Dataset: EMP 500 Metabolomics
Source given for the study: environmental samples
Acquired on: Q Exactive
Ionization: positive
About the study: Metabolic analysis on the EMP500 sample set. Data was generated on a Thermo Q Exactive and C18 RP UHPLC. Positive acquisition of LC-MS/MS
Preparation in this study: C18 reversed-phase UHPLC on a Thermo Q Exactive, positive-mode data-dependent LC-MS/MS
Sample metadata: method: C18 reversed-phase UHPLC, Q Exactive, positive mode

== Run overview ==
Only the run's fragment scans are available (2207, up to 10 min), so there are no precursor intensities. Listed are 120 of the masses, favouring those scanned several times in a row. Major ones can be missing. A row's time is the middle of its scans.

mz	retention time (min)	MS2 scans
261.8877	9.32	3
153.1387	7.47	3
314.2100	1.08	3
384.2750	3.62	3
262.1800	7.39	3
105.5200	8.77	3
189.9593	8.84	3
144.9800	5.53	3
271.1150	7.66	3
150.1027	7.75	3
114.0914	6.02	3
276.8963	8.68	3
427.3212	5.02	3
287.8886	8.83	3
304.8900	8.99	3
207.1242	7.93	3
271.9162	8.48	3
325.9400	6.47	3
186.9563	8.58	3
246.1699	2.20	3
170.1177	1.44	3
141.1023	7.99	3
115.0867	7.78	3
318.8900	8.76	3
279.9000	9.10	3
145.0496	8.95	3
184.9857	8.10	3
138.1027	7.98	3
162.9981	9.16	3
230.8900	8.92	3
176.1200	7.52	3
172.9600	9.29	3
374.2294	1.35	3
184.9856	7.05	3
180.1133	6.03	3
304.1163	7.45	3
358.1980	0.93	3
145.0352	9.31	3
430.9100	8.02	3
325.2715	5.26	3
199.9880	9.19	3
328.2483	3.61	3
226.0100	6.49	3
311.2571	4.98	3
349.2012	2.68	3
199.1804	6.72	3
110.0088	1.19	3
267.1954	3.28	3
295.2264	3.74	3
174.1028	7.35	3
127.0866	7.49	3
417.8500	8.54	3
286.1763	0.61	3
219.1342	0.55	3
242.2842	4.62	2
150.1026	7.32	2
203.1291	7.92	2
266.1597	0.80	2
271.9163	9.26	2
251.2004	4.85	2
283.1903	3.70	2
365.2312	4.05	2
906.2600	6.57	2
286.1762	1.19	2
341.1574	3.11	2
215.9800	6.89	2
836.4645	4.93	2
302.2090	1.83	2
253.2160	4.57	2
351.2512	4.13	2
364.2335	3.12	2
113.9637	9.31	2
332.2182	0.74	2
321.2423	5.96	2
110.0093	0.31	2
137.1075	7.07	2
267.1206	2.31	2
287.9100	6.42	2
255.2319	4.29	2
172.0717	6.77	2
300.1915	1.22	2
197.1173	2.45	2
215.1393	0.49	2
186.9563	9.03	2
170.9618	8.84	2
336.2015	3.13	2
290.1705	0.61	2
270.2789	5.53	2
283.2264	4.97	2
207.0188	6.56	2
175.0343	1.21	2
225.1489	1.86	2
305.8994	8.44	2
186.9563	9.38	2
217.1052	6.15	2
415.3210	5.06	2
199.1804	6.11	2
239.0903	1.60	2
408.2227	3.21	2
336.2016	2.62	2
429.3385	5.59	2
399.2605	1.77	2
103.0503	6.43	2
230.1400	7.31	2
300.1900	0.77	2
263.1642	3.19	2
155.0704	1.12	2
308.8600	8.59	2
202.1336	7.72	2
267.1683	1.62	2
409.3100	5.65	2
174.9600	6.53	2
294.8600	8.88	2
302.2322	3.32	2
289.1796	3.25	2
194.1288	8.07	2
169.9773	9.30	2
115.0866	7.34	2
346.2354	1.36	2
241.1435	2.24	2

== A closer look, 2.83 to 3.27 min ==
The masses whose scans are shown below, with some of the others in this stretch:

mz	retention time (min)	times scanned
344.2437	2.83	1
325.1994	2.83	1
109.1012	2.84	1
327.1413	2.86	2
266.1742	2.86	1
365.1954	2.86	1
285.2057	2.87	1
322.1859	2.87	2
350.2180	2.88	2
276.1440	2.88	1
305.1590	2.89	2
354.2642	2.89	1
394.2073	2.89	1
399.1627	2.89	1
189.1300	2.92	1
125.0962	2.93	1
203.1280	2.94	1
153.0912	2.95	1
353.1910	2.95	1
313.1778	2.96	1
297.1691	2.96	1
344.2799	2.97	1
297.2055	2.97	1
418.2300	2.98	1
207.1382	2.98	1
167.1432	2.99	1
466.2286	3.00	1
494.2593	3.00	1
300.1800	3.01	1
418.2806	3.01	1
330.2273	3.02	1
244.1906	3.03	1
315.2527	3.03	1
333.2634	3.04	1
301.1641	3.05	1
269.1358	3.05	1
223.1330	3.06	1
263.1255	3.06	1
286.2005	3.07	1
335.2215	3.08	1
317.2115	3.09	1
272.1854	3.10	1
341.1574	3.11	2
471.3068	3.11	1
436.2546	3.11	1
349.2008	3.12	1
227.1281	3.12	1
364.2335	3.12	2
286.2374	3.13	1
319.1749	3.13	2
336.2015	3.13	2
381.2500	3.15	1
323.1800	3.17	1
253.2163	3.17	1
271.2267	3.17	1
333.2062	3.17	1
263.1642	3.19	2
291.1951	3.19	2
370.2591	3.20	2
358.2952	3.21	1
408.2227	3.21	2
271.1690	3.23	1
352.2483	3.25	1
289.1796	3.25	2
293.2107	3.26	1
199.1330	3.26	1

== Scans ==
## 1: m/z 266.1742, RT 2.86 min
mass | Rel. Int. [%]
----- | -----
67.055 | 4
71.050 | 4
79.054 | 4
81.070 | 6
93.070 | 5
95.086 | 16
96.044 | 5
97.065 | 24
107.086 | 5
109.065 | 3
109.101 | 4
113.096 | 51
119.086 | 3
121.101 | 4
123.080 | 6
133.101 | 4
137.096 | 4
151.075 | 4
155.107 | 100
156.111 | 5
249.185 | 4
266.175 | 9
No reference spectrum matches. Tentative formulas, best first: C15H24NO3+, score 0.85. Under C15H24NO3+: assigned ions: 155.107 C9H15O2+, 137.096 C9H13O+, 123.080 C8H11O+, 113.096 C7H13O+, 109.101 C8H13+, 107.086 C8H11+, 97.065 C6H9O+, 95.086 C7H11+, 93.070 C7H9+, 81.070 C6H9+, 71.050 C4H7O+, 67.055 C5H7+.

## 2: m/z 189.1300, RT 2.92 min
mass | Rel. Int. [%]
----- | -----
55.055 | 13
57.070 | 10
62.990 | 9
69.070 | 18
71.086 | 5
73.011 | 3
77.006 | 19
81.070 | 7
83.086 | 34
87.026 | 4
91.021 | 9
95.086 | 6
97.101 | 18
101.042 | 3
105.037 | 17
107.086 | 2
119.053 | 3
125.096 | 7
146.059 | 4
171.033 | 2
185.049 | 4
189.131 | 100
C10H21OS+; most likely C10H20OS as [M+H]+. No structure assigned.
Peak formulas, by exact mass: 55.055 = C4H7+ (loss of C6H14OS) | 57.070 = C4H9+ (loss of C6H12OS) | 62.990 = CH3OS+ (loss of C9H18) | 69.070 = C5H9+ (loss of C5H12OS) | 71.086 = C5H11+ (loss of C5H10OS) | 73.011 = C3H5S+ (loss of C7H16O) | 77.006 = C2H5OS+ (loss of C8H16) | 81.070 = C6H9+ | 83.086 = C6H11+ (loss of C4H10OS) | 87.026 = C4H7S+ (loss of C6H14O) | 91.021 = C3H7OS+ (loss of C7H14) | 95.086 = C7H11+ | 97.101 = C7H13+ (loss of C3H8OS) | 101.042 = C5H9S+ (loss of C5H12O) | 105.037 = C4H9OS+ (loss of C6H12) | 107.086 = C8H11+ | 119.053 = C5H11OS+ (loss of C5H10) | 125.096 = C8H13O+ | 189.131 = precursor

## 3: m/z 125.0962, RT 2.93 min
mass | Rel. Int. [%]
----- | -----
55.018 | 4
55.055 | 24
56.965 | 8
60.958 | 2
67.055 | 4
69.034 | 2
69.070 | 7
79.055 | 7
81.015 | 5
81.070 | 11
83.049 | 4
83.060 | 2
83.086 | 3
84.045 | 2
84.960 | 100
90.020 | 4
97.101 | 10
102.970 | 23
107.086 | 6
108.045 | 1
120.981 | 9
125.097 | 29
Ion formula probably C8H13O+. Possibly formed in the source. Some main peaks are unassigned, so the spectrum may be mixed.

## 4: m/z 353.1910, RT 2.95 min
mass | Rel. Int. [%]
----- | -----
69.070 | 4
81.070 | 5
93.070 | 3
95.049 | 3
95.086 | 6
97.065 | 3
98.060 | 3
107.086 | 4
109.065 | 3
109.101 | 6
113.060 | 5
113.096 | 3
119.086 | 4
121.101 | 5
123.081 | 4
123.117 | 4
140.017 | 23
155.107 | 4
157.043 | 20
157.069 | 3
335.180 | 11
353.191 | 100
Ion formula probably C18H29N2O3S+.
Peak formulas, by exact mass: 69.070 = C5H9+ | 81.070 = C6H9+ | 93.070 = C7H9+ | 95.049 = C6H7O+ | 95.086 = C7H11+ | 97.065 = C6H9O+ | 98.060 = C5H8NO+ | 107.086 = C8H11+ | 109.065 = C7H9O+ | 109.101 = C8H13+ | 113.060 = C6H9O2+ | 113.096 = C7H13O+ | 119.086 = C9H11+ | 123.081 = C8H11O+ | 123.117 = C9H15+ | 140.017 = C6H6NOS+ | 155.107 = C9H15O2+ (loss of C9H14N2OS) | 157.043 = C6H9N2OS+ (loss of C12H20O2) | 157.069 = C8H13OS+ (loss of C10H16N2O2) | 335.180 = C18H27N2O2S+ (loss of H2O) | 353.191 = precursor

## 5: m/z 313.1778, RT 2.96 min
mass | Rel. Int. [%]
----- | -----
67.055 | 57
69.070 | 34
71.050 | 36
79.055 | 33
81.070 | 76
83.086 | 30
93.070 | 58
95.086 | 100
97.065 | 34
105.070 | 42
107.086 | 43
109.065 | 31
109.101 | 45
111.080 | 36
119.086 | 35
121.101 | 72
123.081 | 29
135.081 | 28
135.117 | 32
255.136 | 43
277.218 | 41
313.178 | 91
Composition C20H25O3+; not identified further. A better scan would help confirm this.
Peak formulas, by exact mass: 67.055 = C5H7+ | 69.070 = C5H9+ | 71.050 = C4H7O+ | 79.055 = C6H7+ | 81.070 = C6H9+ | 83.086 = C6H11+ | 93.070 = C7H9+ | 95.086 = C7H11+ | 97.065 = C6H9O+ | 105.070 = C8H9+ | 107.086 = C8H11+ | 109.065 = C7H9O+ | 109.101 = C8H13+ | 111.080 = C7H11O+ | 119.086 = C9H11+ (loss of C11H14O3) | 123.081 = C8H11O+ (loss of C12H14O2) | 135.081 = C9H11O+ (loss of C11H14O2) | 135.117 = C10H15+ (loss of C10H10O3) | 313.178 = precursor

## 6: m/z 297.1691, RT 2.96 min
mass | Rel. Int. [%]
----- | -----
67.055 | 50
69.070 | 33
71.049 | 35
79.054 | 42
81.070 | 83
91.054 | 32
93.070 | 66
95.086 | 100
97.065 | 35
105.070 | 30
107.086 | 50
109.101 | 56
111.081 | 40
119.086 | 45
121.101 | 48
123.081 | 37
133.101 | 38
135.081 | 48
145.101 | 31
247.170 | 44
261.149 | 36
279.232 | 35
C16H25O5+; most likely C16H24O5 as [M+H]+. No structure assigned.
Peak formulas, by exact mass: 67.055 = C5H7+ | 69.070 = C5H9+ | 71.049 = C4H7O+ | 79.054 = C6H7+ | 81.070 = C6H9+ | 91.054 = C7H7+ | 93.070 = C7H9+ | 95.086 = C7H11+ | 97.065 = C6H9O+ | 105.070 = C8H9+ (loss of C8H16O5) | 107.086 = C8H11+ (loss of C8H14O5) | 109.101 = C8H13+ (loss of C8H12O5) | 111.081 = C7H11O+ (loss of C9H14O4) | 119.086 = C9H11+ (loss of C7H14O5) | 123.081 = C8H11O+ (loss of C8H14O4) | 133.101 = C10H13+ (loss of C6H12O5) | 135.081 = C9H11O+ (loss of C7H14O4) | 145.101 = C11H13+ (loss of C5H12O5) | 261.149 = C16H21O3+ (loss of 2 H2O)

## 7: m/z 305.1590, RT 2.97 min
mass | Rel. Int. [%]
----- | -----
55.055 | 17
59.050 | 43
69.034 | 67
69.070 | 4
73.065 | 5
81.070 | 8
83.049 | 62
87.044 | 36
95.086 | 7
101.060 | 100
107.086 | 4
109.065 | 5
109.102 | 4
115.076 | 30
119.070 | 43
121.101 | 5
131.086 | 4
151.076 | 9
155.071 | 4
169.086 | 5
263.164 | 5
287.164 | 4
C14H25O7+; most likely C14H24O7 as [M+H]+. No structure assigned.
Peak formulas, by exact mass: 55.055 = C4H7+ | 59.050 = C3H7O+ | 69.034 = C4H5O+ | 69.070 = C5H9+ | 73.065 = C4H9O+ | 81.070 = C6H9+ | 83.049 = C5H7O+ | 87.044 = C4H7O2+ | 95.086 = C7H11+ | 101.060 = C5H9O2+ | 109.065 = C7H9O+ (loss of C7H16O6) | 109.102 = C8H13+ (loss of C6H12O7) | 115.076 = C6H11O2+ (loss of C8H14O5) | 119.070 = C5H11O3+ (loss of C9H14O4) | 151.076 = C9H11O2+ | 155.071 = C8H11O3+ (loss of C6H14O4) | 169.086 = C9H13O3+ (loss of C5H12O4)

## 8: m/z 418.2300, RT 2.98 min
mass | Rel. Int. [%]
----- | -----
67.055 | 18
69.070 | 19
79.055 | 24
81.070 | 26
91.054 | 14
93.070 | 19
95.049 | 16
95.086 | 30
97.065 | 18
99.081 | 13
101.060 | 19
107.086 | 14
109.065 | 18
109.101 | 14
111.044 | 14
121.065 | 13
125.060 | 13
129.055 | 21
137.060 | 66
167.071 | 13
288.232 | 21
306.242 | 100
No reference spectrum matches. No formula scored well. By mass alone: 109.101 C8H13+, 107.086 C8H11+, 95.086 C7H11+, 93.070 C7H9+, 91.054 C7H7+, 81.070 C6H9+, 79.055 C6H7+, 69.070 C5H9+, 67.055 C5H7+.

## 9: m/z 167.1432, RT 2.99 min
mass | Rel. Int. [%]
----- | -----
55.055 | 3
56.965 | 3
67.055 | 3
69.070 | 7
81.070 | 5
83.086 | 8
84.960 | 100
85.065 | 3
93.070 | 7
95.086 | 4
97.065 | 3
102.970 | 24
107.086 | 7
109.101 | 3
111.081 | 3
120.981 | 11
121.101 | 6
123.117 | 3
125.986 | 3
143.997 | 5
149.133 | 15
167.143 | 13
Composition C11H19O+; not identified further. Some main peaks are unassigned, so the spectrum may be mixed.

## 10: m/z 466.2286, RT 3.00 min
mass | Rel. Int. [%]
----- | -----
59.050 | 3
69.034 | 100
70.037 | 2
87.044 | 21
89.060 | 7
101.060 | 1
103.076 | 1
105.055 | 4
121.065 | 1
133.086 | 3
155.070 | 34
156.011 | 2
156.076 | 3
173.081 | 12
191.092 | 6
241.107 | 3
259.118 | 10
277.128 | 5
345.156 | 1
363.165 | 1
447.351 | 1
[M+NH4]+ of C20H32O11; best candidate, uncertain: CC(O)CC(=O)OC(C)CC(=O)OC(C)CC(=O)OC(C)CC(=O)OC(C)CC(=O)O. Class: Carboxylic acids and derivatives.
Possible structures for C20H32O11 [M+NH4]+ (probability): CC(O)CC(=O)OC(C)CC(=O)OC(C)CC(=O)OC(C)CC(=O)OC(C)CC(=O)O, p=0.68 | other, p=0.32
Peak formulas, by exact mass: 69.034 = C4H5O+ | 87.044 = C4H7O2+ | 89.060 = C4H9O2+ | 105.055 = C4H9O3+ | 155.070 = C8H11O3+ | 173.081 = C8H13O4+ | 191.092 = C8H15O5+ | 259.118 = C12H19O6+ | 277.128 = C12H21O7+ (loss of C8H15NO4)

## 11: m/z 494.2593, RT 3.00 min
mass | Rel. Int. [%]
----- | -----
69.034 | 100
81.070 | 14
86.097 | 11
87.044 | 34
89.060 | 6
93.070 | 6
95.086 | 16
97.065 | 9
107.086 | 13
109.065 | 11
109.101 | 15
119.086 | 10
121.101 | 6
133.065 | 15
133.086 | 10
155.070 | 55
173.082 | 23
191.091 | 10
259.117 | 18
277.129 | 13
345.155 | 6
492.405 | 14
C22H40NO11+; most likely C22H36O11 as [M+NH4]+. No structure assigned.
Possible structures for C22H36O11 [M+NH4]+ (probability): CCOC(=O)CC(C)OC(=O)CC(C)OC(=O)CC(C)OC(=O)CC(C)OC(=O)CC(C)O (in silico), p=0.19 | other, p=0.81
Peak formulas, by exact mass: 69.034 = C4H5O+ | 81.070 = C6H9+ | 87.044 = C4H7O2+ | 89.060 = C4H9O2+ | 93.070 = C7H9+ | 95.086 = C7H11+ | 97.065 = C6H9O+ | 107.086 = C8H11+ | 109.065 = C7H9O+ | 109.101 = C8H13+ | 119.086 = C9H11+ | 133.065 = C9H9O+ | 133.086 = C6H13O3+ | 155.070 = C8H11O3+ | 173.082 = C8H13O4+ | 191.091 = C8H15O5+ | 259.117 = C12H19O6+ | 277.129 = C12H21O7+ | 345.155 = C16H25O8+ (loss of C6H15NO3)

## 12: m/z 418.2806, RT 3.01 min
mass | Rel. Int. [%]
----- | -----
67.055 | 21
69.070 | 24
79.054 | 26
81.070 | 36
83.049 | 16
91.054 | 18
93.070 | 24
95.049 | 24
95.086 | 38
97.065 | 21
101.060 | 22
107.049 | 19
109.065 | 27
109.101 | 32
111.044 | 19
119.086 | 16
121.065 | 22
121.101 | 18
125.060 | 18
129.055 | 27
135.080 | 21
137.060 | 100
Ion formula probably C21H40NO7+.
Peak formulas, by exact mass: 67.055 = C5H7+ | 69.070 = C5H9+ | 79.054 = C6H7+ | 81.070 = C6H9+ | 83.049 = C5H7O+ | 91.054 = C7H7+ | 93.070 = C7H9+ | 95.049 = C6H7O+ | 95.086 = C7H11+ | 97.065 = C6H9O+ | 101.060 = C5H9O2+ | 107.049 = C7H7O+ | 109.065 = C7H9O+ | 109.101 = C8H13+ | 111.044 = C6H7O2+ | 119.086 = C9H11+ | 121.065 = C8H9O+ | 125.060 = C7H9O2+ | 129.055 = C6H9O3+ | 135.080 = C9H11O+ | 137.060 = C8H9O2+

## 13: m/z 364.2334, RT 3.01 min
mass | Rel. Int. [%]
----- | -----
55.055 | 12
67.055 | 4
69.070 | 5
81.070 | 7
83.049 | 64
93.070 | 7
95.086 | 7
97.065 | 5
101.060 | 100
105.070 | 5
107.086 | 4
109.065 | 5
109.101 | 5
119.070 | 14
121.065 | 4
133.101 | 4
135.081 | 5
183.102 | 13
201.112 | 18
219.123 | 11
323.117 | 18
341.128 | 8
Ion formula probably C17H34NO7+.
Peak formulas, by exact mass: 55.055 = C4H7+ | 67.055 = C5H7+ | 69.070 = C5H9+ | 81.070 = C6H9+ | 83.049 = C5H7O+ | 93.070 = C7H9+ | 95.086 = C7H11+ | 97.065 = C6H9O+ | 101.060 = C5H9O2+ | 105.070 = C8H9+ | 107.086 = C8H11+ | 109.065 = C7H9O+ | 109.101 = C8H13+ | 119.070 = C5H11O3+ | 121.065 = C8H9O+ | 133.101 = C10H13+ | 135.081 = C9H11O+ | 183.102 = C10H15O3+ | 201.112 = C10H17O4+ (loss of C7H17NO3) | 219.123 = C10H19O5+ (loss of C7H15NO2)

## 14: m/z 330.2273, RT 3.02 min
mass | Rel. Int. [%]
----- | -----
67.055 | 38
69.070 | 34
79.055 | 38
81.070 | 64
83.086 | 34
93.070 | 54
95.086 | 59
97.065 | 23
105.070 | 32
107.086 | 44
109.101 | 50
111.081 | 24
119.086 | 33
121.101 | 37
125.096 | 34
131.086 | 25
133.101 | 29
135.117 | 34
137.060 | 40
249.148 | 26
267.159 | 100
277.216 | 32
Ion formula probably C17H32NO5+.
Peak formulas, by exact mass: 67.055 = C5H7+ | 69.070 = C5H9+ | 79.055 = C6H7+ | 81.070 = C6H9+ | 83.086 = C6H11+ | 93.070 = C7H9+ | 95.086 = C7H11+ | 97.065 = C6H9O+ | 105.070 = C8H9+ | 107.086 = C8H11+ | 109.101 = C8H13+ | 111.081 = C7H11O+ | 119.086 = C9H11+ | 125.096 = C8H13O+ | 131.086 = C10H11+ | 133.101 = C10H13+ | 135.117 = C10H15+ (loss of C7H17NO5) | 137.060 = C8H9O2+ | 249.148 = C15H21O3+ | 267.159 = C15H23O4+

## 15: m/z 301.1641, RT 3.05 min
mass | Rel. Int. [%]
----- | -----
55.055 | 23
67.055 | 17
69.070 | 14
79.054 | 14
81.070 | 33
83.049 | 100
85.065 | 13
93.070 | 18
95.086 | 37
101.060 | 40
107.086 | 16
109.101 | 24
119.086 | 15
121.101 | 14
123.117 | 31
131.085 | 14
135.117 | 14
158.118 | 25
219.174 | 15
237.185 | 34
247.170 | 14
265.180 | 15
C15H25O6+; most likely C15H24O6 as [M+H]+. No structure assigned. A better scan would help confirm this.
Peak formulas, by exact mass: 55.055 = C4H7+ | 67.055 = C5H7+ | 69.070 = C5H9+ | 79.054 = C6H7+ | 81.070 = C6H9+ | 83.049 = C5H7O+ | 85.065 = C5H9O+ | 93.070 = C7H9+ | 95.086 = C7H11+ | 101.060 = C5H9O2+ | 107.086 = C8H11+ (loss of C7H14O6) | 109.101 = C8H13+ (loss of C7H12O6) | 119.086 = C9H11+ (loss of C6H14O6) | 123.117 = C9H15+ (loss of C6H10O6) | 131.085 = C10H11+ | 135.117 = C10H15+ (loss of C5H10O6)

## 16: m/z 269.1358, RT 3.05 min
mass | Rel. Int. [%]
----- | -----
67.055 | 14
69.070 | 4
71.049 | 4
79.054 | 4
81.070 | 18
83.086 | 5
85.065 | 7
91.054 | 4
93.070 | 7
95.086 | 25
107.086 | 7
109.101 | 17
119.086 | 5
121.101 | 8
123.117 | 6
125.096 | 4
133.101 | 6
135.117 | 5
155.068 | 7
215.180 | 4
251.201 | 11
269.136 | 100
Ion formula probably C12H22NaO5+.
Peak formulas, by exact mass: 67.055 = C5H7+ | 69.070 = C5H9+ | 71.049 = C4H7O+ (loss of C8H15NaO4) | 79.054 = C6H7+ | 81.070 = C6H9+ (loss of C6H13NaO5) | 83.086 = C6H11+ (loss of C6H11NaO5) | 85.065 = C5H9O+ (loss of C7H13NaO4) | 91.054 = C7H7+ | 93.070 = C7H9+ | 95.086 = C7H11+ (loss of C5H11NaO5) | 107.086 = C8H11+ | 109.101 = C8H13+ (loss of C4H9NaO5) | 119.086 = C9H11+ | 123.117 = C9H15+ (loss of C3H7NaO5) | 125.096 = C8H13O+ (loss of C4H9NaO4) | 133.101 = C10H13+ | 135.117 = C10H15+ | 155.068 = C6H12NaO3+ (loss of C6H10O2) | 269.136 = precursor

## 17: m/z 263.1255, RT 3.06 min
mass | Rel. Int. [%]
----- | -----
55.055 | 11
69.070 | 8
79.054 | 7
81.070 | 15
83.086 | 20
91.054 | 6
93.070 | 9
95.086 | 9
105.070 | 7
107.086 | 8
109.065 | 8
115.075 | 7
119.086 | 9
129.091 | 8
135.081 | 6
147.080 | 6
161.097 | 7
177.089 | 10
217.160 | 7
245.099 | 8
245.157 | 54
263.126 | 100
Ion formula probably C13H20NaO4+. A better scan would help confirm this.
Peak formulas, by exact mass: 55.055 = C4H7+ | 69.070 = C5H9+ (loss of C8H11NaO4) | 79.054 = C6H7+ (loss of C7H13NaO4) | 81.070 = C6H9+ (loss of C7H11NaO4) | 83.086 = C6H11+ (loss of C7H9NaO4) | 91.054 = C7H7+ (loss of C6H13NaO4) | 93.070 = C7H9+ (loss of C6H11NaO4) | 95.086 = C7H11+ (loss of C6H9NaO4) | 105.070 = C8H9+ (loss of C5H11NaO4) | 107.086 = C8H11+ (loss of C5H9NaO4) | 109.065 = C7H9O+ (loss of C6H11NaO3) | 115.075 = C6H11O2+ (loss of C7H9NaO2) | 119.086 = C9H11+ (loss of C4H9NaO4) | 129.091 = C7H13O2+ (loss of C6H7NaO2) | 135.081 = C9H11O+ (loss of C4H9NaO3) | 147.080 = C10H11O+ | 161.097 = C11H13O+ | 177.089 = C9H14NaO2+ (loss of C4H6O2) | 263.126 = precursor

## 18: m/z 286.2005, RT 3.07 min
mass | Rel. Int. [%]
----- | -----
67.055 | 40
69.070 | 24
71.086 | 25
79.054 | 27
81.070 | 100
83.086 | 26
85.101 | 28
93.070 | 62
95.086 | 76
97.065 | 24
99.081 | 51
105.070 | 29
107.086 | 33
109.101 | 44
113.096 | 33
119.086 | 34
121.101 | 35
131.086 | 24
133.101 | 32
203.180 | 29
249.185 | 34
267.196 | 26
Ion formula probably C15H28NO4+. A better scan would help confirm this.
Peak formulas, by exact mass: 67.055 = C5H7+ | 69.070 = C5H9+ | 71.086 = C5H11+ | 79.054 = C6H7+ | 81.070 = C6H9+ | 83.086 = C6H11+ | 85.101 = C6H13+ | 93.070 = C7H9+ (loss of C8H19NO4) | 95.086 = C7H11+ (loss of C8H17NO4) | 97.065 = C6H9O+ (loss of C9H19NO3) | 99.081 = C6H11O+ (loss of C9H17NO3) | 105.070 = C8H9+ | 107.086 = C8H11+ (loss of C7H17NO4) | 109.101 = C8H13+ (loss of C7H15NO4) | 113.096 = C7H13O+ (loss of C8H15NO3) | 119.086 = C9H11+ | 131.086 = C10H11+ | 133.101 = C10H13+

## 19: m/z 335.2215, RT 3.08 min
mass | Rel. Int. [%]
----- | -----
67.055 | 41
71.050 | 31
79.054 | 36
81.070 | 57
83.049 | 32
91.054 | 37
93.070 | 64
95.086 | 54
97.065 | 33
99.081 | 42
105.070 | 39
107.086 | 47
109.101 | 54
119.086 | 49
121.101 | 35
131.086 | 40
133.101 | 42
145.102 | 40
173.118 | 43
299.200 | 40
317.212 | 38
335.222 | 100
Composition C20H31O4+; not identified further.
Peak formulas, by exact mass: 67.055 = C5H7+ | 71.050 = C4H7O+ | 79.054 = C6H7+ | 81.070 = C6H9+ | 83.049 = C5H7O+ | 91.054 = C7H7+ | 93.070 = C7H9+ | 95.086 = C7H11+ | 97.065 = C6H9O+ | 99.081 = C6H11O+ | 105.070 = C8H9+ | 107.086 = C8H11+ | 109.101 = C8H13+ | 119.086 = C9H11+ | 131.086 = C10H11+ | 133.101 = C10H13+ | 145.102 = C11H13+ (loss of C9H18O4) | 173.118 = C9H17O3+ (loss of C11H14O) | 299.200 = C20H27O2+ (loss of 2 H2O) | 317.212 = C20H29O3+ (loss of H2O) | 335.222 = precursor

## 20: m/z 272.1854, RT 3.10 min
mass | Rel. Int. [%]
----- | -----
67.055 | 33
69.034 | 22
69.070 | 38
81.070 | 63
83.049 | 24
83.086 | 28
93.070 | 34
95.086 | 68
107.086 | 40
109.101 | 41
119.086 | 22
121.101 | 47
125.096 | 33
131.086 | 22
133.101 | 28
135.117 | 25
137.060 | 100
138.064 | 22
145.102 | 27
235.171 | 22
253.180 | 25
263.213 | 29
Ion formula probably C14H26NO4+.
Peak formulas, by exact mass: 67.055 = C5H7+ | 69.034 = C4H5O+ | 69.070 = C5H9+ | 81.070 = C6H9+ (loss of C8H17NO4) | 83.049 = C5H7O+ (loss of C9H19NO3) | 83.086 = C6H11+ (loss of C8H15NO4) | 93.070 = C7H9+ (loss of C7H17NO4) | 95.086 = C7H11+ (loss of C7H15NO4) | 107.086 = C8H11+ (loss of C6H15NO4) | 109.101 = C8H13+ (loss of C6H13NO4) | 119.086 = C9H11+ | 125.096 = C8H13O+ (loss of C6H13NO3) | 131.086 = C10H11+ | 133.101 = C10H13+ | 135.117 = C10H15+ (loss of C4H11NO4) | 137.060 = C8H9O2+ | 145.102 = C11H13+

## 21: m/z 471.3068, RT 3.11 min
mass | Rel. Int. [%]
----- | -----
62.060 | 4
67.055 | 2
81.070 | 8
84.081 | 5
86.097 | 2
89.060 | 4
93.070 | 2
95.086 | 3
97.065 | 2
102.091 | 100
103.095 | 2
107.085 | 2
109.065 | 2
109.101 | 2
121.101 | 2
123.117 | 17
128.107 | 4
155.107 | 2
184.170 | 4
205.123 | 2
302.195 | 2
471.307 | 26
Ion formula probably C24H43N2O7+. A better scan would help confirm this.
Peak formulas, by exact mass: 62.060 = C2H8NO+ | 81.070 = C6H9+ | 84.081 = C5H10N+ | 102.091 = C5H12NO+ | 123.117 = C9H15+ | 471.307 = precursor

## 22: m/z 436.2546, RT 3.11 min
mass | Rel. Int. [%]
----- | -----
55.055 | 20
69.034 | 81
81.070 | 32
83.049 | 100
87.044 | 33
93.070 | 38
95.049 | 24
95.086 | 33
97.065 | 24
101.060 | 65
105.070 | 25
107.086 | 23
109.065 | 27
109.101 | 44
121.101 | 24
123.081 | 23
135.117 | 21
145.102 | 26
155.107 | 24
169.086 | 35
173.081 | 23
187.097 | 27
C20H38NO9+; most likely C20H34O9 as [M+NH4]+. No structure assigned.
Peak formulas, by exact mass: 55.055 = C4H7+ | 69.034 = C4H5O+ | 81.070 = C6H9+ | 83.049 = C5H7O+ | 87.044 = C4H7O2+ | 93.070 = C7H9+ | 95.049 = C6H7O+ | 95.086 = C7H11+ | 97.065 = C6H9O+ | 101.060 = C5H9O2+ | 105.070 = C8H9+ | 107.086 = C8H11+ | 109.065 = C7H9O+ | 109.101 = C8H13+ | 123.081 = C8H11O+ | 135.117 = C10H15+ | 145.102 = C11H13+ | 155.107 = C9H15O2+ | 169.086 = C9H13O3+ | 173.081 = C8H13O4+ | 187.097 = C9H15O4+

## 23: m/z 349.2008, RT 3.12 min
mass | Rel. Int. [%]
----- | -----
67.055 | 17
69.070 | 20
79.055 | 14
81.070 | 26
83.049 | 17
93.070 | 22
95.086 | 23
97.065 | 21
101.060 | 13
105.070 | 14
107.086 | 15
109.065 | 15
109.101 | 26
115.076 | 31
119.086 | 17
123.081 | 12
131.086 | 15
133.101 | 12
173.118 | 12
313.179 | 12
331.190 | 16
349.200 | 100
Composition C20H29O5+; not identified further. A better scan would help confirm this.
Peak formulas, by exact mass: 67.055 = C5H7+ | 69.070 = C5H9+ | 79.055 = C6H7+ | 81.070 = C6H9+ | 83.049 = C5H7O+ | 93.070 = C7H9+ | 95.086 = C7H11+ | 97.065 = C6H9O+ | 101.060 = C5H9O2+ | 105.070 = C8H9+ | 107.086 = C8H11+ | 109.065 = C7H9O+ | 109.101 = C8H13+ | 115.076 = C6H11O2+ | 119.086 = C9H11+ | 123.081 = C8H11O+ | 131.086 = C10H11+ | 133.101 = C10H13+ | 173.118 = C9H17O3+ (loss of C11H12O2) | 313.179 = C20H25O3+ (loss of 2 H2O) | 331.190 = C20H27O4+ (loss of H2O) | 349.200 = precursor

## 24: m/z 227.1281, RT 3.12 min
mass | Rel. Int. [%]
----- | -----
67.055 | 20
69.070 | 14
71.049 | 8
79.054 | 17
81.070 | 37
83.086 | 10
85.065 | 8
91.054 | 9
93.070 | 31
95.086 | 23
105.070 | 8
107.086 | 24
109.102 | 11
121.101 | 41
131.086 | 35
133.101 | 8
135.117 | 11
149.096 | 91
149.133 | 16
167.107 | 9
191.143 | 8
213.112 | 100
C12H19O4+; most likely C12H18O4 as [M+H]+. No structure assigned.
Peak formulas, by exact mass: 67.055 = C5H7+ (loss of C7H12O4) | 69.070 = C5H9+ (loss of C7H10O4) | 71.049 = C4H7O+ (loss of C8H12O3) | 79.054 = C6H7+ (loss of C6H12O4) | 81.070 = C6H9+ (loss of C6H10O4) | 83.086 = C6H11+ (loss of C6H8O4) | 85.065 = C5H9O+ (loss of C7H10O3) | 91.054 = C7H7+ (loss of C5H12O4) | 93.070 = C7H9+ (loss of C5H10O4) | 95.086 = C7H11+ (loss of C5H8O4) | 105.070 = C8H9+ (loss of C4H10O4) | 107.086 = C8H11+ (loss of C4H8O4) | 109.102 = C8H13+ (loss of C4H6O4) | 131.086 = C10H11+ | 133.101 = C10H13+ (loss of C2H6O4) | 135.117 = C10H15+ (loss of C2H4O4) | 149.096 = C10H13O+ (loss of C2H6O3) | 149.133 = C11H17+ (loss of CH2O4) | 167.107 = C10H15O2+ (loss of C2H4O2) | 213.112 = C11H17O4+ (loss of CH2)

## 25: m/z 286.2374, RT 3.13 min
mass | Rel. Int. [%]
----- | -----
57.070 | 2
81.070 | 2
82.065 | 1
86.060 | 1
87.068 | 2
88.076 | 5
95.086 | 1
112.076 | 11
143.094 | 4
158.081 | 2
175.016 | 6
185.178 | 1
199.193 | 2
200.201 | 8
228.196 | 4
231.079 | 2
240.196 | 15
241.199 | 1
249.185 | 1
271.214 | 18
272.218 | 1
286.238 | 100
Ion formula probably C16H32NO3+.
Peak formulas, by exact mass: 57.070 = C4H9+ | 81.070 = C6H9+ | 82.065 = C5H8N+ | 86.060 = C4H8NO+ | 88.076 = C4H10NO+ (loss of C12H22O2) | 95.086 = C7H11+ (loss of C9H21NO3) | 112.076 = C6H10NO+ (loss of C10H22O2) | 158.081 = C7H12NO3+ (loss of C9H20) | 200.201 = C12H26NO+ (loss of C4H6O2) | 228.196 = C13H26NO2+ (loss of C3H6O) | 240.196 = C14H26NO2+ (loss of C2H6O) | 286.238 = precursor

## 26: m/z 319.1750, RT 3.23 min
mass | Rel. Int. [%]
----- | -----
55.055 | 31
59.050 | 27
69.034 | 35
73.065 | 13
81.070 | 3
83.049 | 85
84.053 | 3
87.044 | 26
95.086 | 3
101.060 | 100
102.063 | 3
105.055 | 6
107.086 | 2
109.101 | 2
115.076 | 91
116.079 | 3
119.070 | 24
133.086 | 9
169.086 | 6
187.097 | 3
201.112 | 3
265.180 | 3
C15H27O7+; most likely C15H26O7 as [M+H]+. No structure assigned.
Peak formulas, by exact mass: 55.055 = C4H7+ | 59.050 = C3H7O+ | 69.034 = C4H5O+ | 73.065 = C4H9O+ | 83.049 = C5H7O+ | 87.044 = C4H7O2+ | 101.060 = C5H9O2+ | 105.055 = C4H9O3+ | 115.076 = C6H11O2+ | 119.070 = C5H11O3+ | 133.086 = C6H13O3+ (loss of C9H14O4) | 169.086 = C9H13O3+ (loss of C6H14O4)

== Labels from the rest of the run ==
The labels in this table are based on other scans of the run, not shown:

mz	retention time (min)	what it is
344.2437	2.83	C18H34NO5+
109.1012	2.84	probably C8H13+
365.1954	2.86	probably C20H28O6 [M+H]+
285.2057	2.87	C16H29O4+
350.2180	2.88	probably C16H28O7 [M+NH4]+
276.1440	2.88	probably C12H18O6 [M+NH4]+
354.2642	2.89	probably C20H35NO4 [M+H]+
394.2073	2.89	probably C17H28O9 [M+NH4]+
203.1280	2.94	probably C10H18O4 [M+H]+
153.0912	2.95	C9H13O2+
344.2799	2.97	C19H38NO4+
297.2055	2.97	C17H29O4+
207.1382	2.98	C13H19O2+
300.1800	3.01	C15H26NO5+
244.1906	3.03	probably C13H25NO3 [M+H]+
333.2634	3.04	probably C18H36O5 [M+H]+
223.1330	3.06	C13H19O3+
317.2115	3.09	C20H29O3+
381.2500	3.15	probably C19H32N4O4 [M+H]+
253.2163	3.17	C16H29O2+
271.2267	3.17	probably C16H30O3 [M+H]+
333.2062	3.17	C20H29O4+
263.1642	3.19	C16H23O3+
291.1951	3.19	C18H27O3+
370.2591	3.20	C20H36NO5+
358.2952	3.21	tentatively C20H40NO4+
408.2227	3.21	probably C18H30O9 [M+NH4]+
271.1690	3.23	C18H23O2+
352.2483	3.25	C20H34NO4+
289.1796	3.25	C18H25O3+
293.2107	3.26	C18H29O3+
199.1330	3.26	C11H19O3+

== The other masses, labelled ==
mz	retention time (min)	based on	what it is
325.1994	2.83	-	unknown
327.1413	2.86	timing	probably [M+Na]+ of the molecule that gives 305.1590 (C14H24O7)
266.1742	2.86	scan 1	unknown
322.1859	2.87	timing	probably [M+NH4]+ of the molecule that gives 305.1590 (C14H24O7)
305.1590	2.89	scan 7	probably C14H24O7 [M+H]+
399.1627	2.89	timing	probably [M+Na]+ of the molecule that gives 394.2073 (C17H28O9)
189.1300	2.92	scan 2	probably C10H20OS [M+H]+
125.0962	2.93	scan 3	tentatively C8H13O+ (the spectrum may be mixed)
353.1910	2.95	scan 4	tentatively C18H29N2O3S+
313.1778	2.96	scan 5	probably C20H25O3+
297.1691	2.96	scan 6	probably C16H24O5 [M+H]+
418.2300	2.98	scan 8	unknown
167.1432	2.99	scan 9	probably C11H19O+ (the spectrum may be mixed)
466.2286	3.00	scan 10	tentatively CC(O)CC(=O)OC(C)CC(=O)OC(C)CC(=O)OC(C)CC(=O)OC(C)CC(=O)O, C20H32O11 [M+NH4]+
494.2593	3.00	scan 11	probably C22H36O11 [M+NH4]+
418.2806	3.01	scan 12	tentatively C21H40NO7+
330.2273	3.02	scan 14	tentatively C17H32NO5+
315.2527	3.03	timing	probably [M+H-H2O]+ of the molecule that gives 333.2634 (C18H36O5)
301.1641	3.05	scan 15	probably C15H24O6 [M+H]+
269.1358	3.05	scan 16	tentatively C12H22NaO5+
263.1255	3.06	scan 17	tentatively C13H20NaO4+
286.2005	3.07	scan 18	tentatively C15H28NO4+
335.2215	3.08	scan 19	C20H31O4+
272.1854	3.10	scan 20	tentatively C14H26NO4+
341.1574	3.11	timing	probably [M+Na]+ of the molecule that gives 319.1749 (C15H26O7)
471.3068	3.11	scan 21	tentatively C24H43N2O7+
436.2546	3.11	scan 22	probably C20H34O9 [M+NH4]+
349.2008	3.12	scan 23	probably C20H29O5+
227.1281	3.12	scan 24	probably C12H18O4 [M+H]+
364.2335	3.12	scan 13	tentatively C17H34NO7+
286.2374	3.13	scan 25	tentatively C16H32NO3+
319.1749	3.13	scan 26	probably C15H26O7 [M+H]+
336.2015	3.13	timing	probably [M+NH4]+ of the molecule that gives 319.1749 (C15H26O7)
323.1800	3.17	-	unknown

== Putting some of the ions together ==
- At 2.89 min, 3 masses probably come from one molecule, C14H24O7: 305.1590 [M+H]+, 327.1413 [M+Na]+ and 322.1859 [M+NH4]+.
- At 2.89 min, 2 masses probably come from one molecule, C17H28O9: 394.2073 [M+NH4]+ and 399.1627 [M+Na]+.
- At 3.04 min, 2 masses probably come from one molecule, C18H36O5: 333.2634 [M+H]+ and 315.2527 [M+H-H2O]+.
- At 3.13 min, 3 masses probably come from one molecule, C15H26O7: 319.1749 [M+H]+, 341.1574 [M+Na]+ and 336.2015 [M+NH4]+.